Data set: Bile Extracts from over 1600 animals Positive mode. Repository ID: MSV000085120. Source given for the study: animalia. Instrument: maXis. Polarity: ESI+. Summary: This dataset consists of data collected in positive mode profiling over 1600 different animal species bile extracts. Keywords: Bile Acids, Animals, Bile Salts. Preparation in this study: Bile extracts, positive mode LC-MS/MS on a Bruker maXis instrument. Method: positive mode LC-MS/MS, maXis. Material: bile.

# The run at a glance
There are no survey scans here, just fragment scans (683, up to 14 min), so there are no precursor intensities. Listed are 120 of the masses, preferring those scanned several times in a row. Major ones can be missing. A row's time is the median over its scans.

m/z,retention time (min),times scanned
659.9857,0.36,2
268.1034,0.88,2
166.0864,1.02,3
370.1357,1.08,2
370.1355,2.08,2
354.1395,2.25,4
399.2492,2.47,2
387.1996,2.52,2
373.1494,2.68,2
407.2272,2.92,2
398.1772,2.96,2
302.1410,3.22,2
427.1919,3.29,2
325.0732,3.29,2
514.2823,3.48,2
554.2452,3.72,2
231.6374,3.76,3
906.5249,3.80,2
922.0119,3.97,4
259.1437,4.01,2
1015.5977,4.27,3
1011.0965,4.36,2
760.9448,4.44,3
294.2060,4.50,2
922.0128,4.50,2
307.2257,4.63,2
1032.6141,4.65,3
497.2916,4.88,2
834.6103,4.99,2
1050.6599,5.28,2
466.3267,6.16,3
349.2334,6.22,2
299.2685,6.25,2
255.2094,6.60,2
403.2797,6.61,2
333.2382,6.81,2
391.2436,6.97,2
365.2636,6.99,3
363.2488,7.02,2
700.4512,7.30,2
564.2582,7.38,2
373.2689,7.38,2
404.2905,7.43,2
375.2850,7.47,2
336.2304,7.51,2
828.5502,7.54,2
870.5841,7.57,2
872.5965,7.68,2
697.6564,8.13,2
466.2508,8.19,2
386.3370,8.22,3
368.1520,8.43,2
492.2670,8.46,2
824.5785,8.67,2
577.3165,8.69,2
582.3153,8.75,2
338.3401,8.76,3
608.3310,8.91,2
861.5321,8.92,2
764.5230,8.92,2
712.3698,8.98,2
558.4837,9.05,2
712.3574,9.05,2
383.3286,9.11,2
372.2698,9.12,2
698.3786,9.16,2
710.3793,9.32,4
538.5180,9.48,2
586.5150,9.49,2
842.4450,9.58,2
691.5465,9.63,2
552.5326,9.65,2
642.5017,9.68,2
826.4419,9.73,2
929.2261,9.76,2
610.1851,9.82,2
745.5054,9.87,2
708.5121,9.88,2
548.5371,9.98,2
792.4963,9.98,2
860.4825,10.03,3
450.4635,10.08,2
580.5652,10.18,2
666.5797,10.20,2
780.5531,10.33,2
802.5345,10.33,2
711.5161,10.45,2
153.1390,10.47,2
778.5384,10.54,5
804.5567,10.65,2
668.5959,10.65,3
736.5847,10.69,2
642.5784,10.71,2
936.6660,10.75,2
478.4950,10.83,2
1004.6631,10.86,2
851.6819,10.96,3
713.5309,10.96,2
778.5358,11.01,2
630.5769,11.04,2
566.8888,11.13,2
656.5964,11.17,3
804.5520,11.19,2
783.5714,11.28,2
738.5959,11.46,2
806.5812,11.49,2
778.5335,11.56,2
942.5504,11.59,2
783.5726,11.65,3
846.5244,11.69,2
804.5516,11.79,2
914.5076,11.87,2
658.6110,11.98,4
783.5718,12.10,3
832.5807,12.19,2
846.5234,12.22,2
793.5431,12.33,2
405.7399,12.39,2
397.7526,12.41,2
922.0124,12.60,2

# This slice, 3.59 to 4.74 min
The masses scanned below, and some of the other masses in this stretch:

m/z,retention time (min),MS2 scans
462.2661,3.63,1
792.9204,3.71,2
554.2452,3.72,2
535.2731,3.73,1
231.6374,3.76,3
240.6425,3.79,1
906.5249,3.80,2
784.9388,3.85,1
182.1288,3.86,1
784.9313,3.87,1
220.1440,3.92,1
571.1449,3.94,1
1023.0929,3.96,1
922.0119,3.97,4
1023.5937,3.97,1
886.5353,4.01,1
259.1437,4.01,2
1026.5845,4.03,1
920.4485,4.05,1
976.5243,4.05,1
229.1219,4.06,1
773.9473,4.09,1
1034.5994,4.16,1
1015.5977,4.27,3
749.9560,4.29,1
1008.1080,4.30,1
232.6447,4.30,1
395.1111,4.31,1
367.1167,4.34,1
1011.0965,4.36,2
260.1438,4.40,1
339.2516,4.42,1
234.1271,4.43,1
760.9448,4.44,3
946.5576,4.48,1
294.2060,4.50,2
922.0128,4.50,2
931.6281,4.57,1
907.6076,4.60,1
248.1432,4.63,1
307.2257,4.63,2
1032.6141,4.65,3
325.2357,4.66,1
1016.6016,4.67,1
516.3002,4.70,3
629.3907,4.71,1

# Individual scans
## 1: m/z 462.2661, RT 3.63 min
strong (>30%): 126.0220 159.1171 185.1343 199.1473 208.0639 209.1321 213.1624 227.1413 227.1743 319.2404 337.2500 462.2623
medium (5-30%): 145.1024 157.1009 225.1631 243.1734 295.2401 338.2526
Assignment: Ion formula probably C26H40NO4S+.
Annotated peaks: 462.2623 = C26H40NO4S+ (precursor); 337.2500 = C24H33O+; 319.2404 = C24H31+; 295.2401 = C22H31+; 243.1734 = C17H23O+; 227.1413 = C16H19O+; 225.1631 = C17H21+; 213.1624 = C16H21+; 209.1321 = C16H17+; 208.0639 = C7H14NO4S+; 199.1473 = C15H19+; 185.1343 = C11H21S+; 159.1171 = C12H15+; 157.1009 = C12H13+; 126.0220 = C2H8NO3S+

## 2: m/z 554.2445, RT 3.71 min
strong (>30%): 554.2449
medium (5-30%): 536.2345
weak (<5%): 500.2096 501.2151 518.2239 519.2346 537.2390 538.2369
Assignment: Ranked ion formulas (unconfirmed): C23H40NO14+ 0.74. The first would be C23H39NO14 as [M+H]+. Assuming C23H40NO14+: fragment formulas: 536.2345 C23H38NO13+, 518.2239 C23H36NO12+, 500.2096 C23H34NO11+. Neutral losses: H2O to 536.2345, 2 H2O to 518.2239, 3 H2O to 500.2096.

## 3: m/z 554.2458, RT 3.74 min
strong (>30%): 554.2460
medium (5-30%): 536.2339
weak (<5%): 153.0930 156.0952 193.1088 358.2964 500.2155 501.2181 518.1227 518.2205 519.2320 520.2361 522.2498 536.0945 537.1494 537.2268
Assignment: Neutral losses: H2O to 536.2339, 2 H2O to 518.2205, 3 H2O to 500.2155.

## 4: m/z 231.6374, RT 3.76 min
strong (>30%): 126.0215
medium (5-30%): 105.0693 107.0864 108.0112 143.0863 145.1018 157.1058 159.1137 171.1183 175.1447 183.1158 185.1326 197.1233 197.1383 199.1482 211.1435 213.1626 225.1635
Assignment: No annotation.

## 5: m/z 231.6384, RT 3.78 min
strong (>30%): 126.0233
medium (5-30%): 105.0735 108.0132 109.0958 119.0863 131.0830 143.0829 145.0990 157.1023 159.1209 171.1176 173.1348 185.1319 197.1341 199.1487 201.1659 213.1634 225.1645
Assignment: Unassigned.

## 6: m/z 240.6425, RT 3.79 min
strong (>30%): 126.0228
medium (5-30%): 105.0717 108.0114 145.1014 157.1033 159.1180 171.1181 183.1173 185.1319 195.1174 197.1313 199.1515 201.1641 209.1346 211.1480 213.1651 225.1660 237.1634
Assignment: Unassigned.

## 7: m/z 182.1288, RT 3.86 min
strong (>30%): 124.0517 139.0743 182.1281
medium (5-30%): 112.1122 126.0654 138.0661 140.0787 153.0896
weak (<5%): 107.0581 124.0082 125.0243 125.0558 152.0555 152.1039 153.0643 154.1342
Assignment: C9H16N3O+; most likely C9H15N3O as [M+H]+. No structure assigned. A better scan would help confirm this.
Annotated peaks: 182.1281 = C9H16N3O+ (precursor); 138.0661 = C6H8N3O+; 126.0654 = C5H8N3O+; 124.0517 = C5H6N3O+; 112.1122 = C7H14N+

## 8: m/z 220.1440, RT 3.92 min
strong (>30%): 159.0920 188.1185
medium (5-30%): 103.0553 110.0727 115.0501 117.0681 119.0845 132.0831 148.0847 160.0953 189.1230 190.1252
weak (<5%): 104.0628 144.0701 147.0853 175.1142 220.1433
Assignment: Ranked ion formulas (unconfirmed): C12H18N3O+ 0.70. The first would be C12H17N3O as [M+H]+. Assuming C12H18N3O+: fragment formulas: 188.1185 C11H14N3+, 159.0920 C10H11N2+, 148.0847 C8H10N3+, 119.0845 C9H11+, 117.0681 C9H9+, 103.0553 C8H7+. Neutral losses: CH4O to 188.1185.

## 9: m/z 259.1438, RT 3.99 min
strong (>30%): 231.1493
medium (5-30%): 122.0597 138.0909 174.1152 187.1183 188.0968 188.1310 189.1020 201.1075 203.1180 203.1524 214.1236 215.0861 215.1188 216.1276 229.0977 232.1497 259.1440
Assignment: C15H19N2O2+; most likely C15H18N2O2 as [M+H]+. No structure assigned.
Possible structures for C15H18N2O2 [M+H]+ (probability): 14% CCC1=C(C)C(=O)NC1=Cc1[nH]c(C=O)c(C)c1C; 86% other
Annotated peaks: 259.1440 = C15H19N2O2+ (precursor); 231.1493 = C14H19N2O+; 229.0977 = C13H13N2O2+; 215.1188 = C13H15N2O+; 214.1236 = C14H16NO+; 203.1524 = C13H19N2+; 203.1180 = C12H15N2O+; 189.1020 = C11H13N2O+; 138.0909 = C8H12NO+; 122.0597 = C7H8NO+

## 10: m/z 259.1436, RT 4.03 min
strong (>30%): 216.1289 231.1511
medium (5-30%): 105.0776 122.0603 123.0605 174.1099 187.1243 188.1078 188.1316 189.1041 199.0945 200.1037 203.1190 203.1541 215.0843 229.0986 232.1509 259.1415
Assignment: Ion formula probably C15H19N2O2+.
Annotated peaks: 259.1415 = C15H19N2O2+ (precursor); 231.1511 = C14H19N2O+; 229.0986 = C13H13N2O2+; 203.1541 = C13H19N2+; 203.1190 = C12H15N2O+; 188.1078 = C12H14NO+; 187.1243 = C12H15N2+; 122.0603 = C7H8NO+

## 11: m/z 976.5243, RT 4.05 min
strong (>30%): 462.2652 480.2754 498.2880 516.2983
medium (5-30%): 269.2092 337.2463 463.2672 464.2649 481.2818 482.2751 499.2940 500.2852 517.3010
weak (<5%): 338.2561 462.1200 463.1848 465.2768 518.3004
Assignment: Ion formula probably C50H83NNaO12S2+. This ion alone may not settle the call.
Annotated peaks: 337.2463 = C22H34NaO+

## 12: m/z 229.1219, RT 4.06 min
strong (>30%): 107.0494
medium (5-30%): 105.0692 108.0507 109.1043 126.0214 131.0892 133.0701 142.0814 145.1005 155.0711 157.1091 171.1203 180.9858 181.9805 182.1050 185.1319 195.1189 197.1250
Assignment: Ion formula probably C15H17O2+.
Annotated peaks: 185.1319 = C14H17+; 145.1005 = C11H13+; 107.0494 = C7H7O+; 105.0692 = C8H9+

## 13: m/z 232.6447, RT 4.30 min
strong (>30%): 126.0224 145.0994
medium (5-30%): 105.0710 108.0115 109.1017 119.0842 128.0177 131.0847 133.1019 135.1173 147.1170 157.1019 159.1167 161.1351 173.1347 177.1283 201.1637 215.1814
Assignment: Unknown.

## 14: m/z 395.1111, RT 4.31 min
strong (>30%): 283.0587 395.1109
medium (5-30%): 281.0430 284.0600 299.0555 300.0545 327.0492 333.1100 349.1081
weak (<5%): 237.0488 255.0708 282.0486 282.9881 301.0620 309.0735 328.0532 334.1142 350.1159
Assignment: Ion formula probably C22H19O7+.
Annotated peaks: 395.1109 = C22H19O7+ (precursor); 349.1081 = C21H17O5+; 333.1100 = C21H17O4+; 327.0492 = C17H11O7+; 299.0555 = C16H11O6+; 283.0587 = C16H11O5+; 281.0430 = C16H9O5+

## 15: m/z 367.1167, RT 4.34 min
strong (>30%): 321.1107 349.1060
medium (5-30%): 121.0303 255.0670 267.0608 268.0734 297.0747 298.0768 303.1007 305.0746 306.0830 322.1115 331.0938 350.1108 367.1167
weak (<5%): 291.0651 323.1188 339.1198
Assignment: Ion formula probably C21H19O6+.
Annotated peaks: 367.1167 = C21H19O6+ (precursor); 349.1060 = C21H17O5+; 339.1198 = C20H19O5+; 331.0938 = C21H15O4+; 321.1107 = C20H17O4+; 303.1007 = C20H15O3+; 297.0747 = C17H13O5+; 291.0651 = C18H11O4+; 255.0670 = C15H11O4+

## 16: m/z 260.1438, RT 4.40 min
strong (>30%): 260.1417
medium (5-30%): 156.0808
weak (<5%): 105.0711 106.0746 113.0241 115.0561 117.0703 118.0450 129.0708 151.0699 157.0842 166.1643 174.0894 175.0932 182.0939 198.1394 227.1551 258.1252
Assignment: Low-mass fragments fit 156.0808 C11H10N+.

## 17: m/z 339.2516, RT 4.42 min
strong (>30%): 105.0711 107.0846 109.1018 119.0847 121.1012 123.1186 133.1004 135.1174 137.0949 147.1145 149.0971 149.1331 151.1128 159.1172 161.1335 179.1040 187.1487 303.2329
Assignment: C20H35O4+; most likely C20H34O4 as [M+H]+. No structure assigned.
Annotated peaks: 303.2329 = C20H31O2+; 161.1335 = C12H17+; 159.1172 = C12H15+; 151.1128 = C10H15O+; 149.1331 = C11H17+; 149.0971 = C10H13O+; 137.0949 = C9H13O+; 135.1174 = C10H15+; 133.1004 = C10H13+; 121.1012 = C9H13+; 119.0847 = C9H11+; 109.1018 = C8H13+; 107.0846 = C8H11+; 105.0711 = C8H9+

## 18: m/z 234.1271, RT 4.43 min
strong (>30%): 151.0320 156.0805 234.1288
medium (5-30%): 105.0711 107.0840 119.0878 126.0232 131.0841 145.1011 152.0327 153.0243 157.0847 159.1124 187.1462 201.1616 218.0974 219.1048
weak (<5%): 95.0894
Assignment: Ion formula probably C17H16N+.

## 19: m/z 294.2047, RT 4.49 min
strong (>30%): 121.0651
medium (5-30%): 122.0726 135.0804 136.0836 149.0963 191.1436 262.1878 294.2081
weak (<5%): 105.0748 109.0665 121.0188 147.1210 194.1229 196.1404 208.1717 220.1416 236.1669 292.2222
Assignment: The ion is C17H28NO3+. A better scan would help confirm this.
Annotated peaks: 294.2081 = C17H28NO3+ (precursor); 191.1436 = C13H19O+; 149.0963 = C10H13O+; 135.0804 = C9H11O+; 121.0651 = C8H9O+

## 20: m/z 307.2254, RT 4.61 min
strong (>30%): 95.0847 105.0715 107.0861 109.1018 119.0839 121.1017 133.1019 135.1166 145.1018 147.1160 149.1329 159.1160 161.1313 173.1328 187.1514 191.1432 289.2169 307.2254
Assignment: The ion is C19H31O3+.
Annotated peaks: 307.2254 = C19H31O3+ (precursor); 289.2169 = C19H29O2+; 191.1432 = C13H19O+; 173.1328 = C13H17+; 161.1313 = C12H17+; 159.1160 = C12H15+; 149.1329 = C11H17+; 147.1160 = C11H15+; 145.1018 = C11H13+; 135.1166 = C10H15+; 133.1019 = C10H13+; 121.1017 = C9H13+; 119.0839 = C9H11+; 109.1018 = C8H13+; 107.0861 = C8H11+; 95.0847 = C7H11+

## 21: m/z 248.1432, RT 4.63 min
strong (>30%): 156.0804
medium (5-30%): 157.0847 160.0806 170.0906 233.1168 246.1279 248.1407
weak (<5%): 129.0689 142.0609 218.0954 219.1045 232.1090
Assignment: C18H18N+; most likely C18H17N as [M+H]+. No structure assigned.
Annotated peaks: 248.1407 = C18H18N+ (precursor); 156.0804 = C11H10N+

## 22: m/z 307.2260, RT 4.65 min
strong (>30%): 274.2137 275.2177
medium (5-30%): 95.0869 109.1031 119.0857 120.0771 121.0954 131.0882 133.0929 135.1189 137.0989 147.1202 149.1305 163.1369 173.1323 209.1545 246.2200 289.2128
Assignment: Ion formula probably C19H31O3+.

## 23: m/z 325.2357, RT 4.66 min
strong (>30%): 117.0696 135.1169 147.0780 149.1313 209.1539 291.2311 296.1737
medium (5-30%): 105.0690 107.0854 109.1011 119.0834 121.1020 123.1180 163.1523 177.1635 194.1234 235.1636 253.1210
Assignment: Ion formula probably C19H33O4+.
Annotated peaks: 209.1539 = C13H21O2+; 177.1635 = C13H21+; 149.1313 = C11H17+; 135.1169 = C10H15+; 123.1180 = C9H15+; 121.1020 = C9H13+; 119.0834 = C9H11+; 117.0696 = C9H9+; 109.1011 = C8H13+; 107.0854 = C8H11+; 105.0690 = C8H9+

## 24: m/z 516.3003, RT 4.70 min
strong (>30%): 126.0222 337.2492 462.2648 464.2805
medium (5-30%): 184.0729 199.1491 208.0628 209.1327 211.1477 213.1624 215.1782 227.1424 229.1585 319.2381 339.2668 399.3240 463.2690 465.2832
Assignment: The ion is C26H46NO7S+. Likely class: Steroids and steroid derivatives.
Annotated peaks: 462.2648 = C26H40NO4S+; 339.2668 = C24H35O+; 337.2492 = C24H33O+; 319.2381 = C24H31+; 229.1585 = C16H21O+; 227.1424 = C16H19O+; 215.1782 = C16H23+; 213.1624 = C16H21+; 211.1477 = C16H19+; 209.1327 = C16H17+; 208.0628 = C7H14NO4S+; 126.0222 = C2H8NO3S+

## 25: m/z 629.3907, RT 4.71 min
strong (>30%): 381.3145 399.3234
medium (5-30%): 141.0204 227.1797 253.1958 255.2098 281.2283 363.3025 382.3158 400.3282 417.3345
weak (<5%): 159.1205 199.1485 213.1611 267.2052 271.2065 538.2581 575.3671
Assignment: C33H57O11+; most likely C33H56O11 as [M+H]+. No structure assigned.

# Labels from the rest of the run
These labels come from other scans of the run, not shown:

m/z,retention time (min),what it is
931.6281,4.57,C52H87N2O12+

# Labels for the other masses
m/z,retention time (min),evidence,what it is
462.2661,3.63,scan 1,tentatively C26H40NO4S+
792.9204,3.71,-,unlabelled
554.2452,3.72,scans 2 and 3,unlabelled
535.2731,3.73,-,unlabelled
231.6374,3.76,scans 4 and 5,unlabelled
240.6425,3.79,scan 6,unlabelled
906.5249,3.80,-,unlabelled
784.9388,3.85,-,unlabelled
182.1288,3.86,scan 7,probably C9H15N3O [M+H]+
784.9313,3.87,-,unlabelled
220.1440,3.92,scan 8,unlabelled
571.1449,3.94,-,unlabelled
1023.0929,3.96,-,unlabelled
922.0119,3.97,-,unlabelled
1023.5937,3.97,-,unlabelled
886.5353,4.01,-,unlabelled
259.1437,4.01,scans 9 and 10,probably C15H18N2O2 [M+H]+
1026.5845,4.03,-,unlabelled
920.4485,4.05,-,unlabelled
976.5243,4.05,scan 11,tentatively C50H83NNaO12S2+
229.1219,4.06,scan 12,tentatively C15H17O2+
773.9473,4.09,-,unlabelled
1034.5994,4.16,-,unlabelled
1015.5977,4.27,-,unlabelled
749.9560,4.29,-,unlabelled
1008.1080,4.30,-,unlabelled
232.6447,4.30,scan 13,unlabelled
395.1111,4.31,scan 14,tentatively C22H19O7+
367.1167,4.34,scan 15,tentatively C21H19O6+
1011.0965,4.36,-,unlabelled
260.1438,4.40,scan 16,unlabelled
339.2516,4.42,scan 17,probably C20H34O4 [M+H]+
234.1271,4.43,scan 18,tentatively C17H16N+
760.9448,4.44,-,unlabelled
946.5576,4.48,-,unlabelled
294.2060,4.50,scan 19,probably C17H28NO3+
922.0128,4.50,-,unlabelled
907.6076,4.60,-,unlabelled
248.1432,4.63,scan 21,probably C18H17N [M+H]+
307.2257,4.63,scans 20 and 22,C19H31O3+
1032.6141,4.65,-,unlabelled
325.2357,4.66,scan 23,tentatively C19H33O4+
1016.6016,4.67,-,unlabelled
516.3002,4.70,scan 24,C26H46NO7S+
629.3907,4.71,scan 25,probably C33H56O11 [M+H]+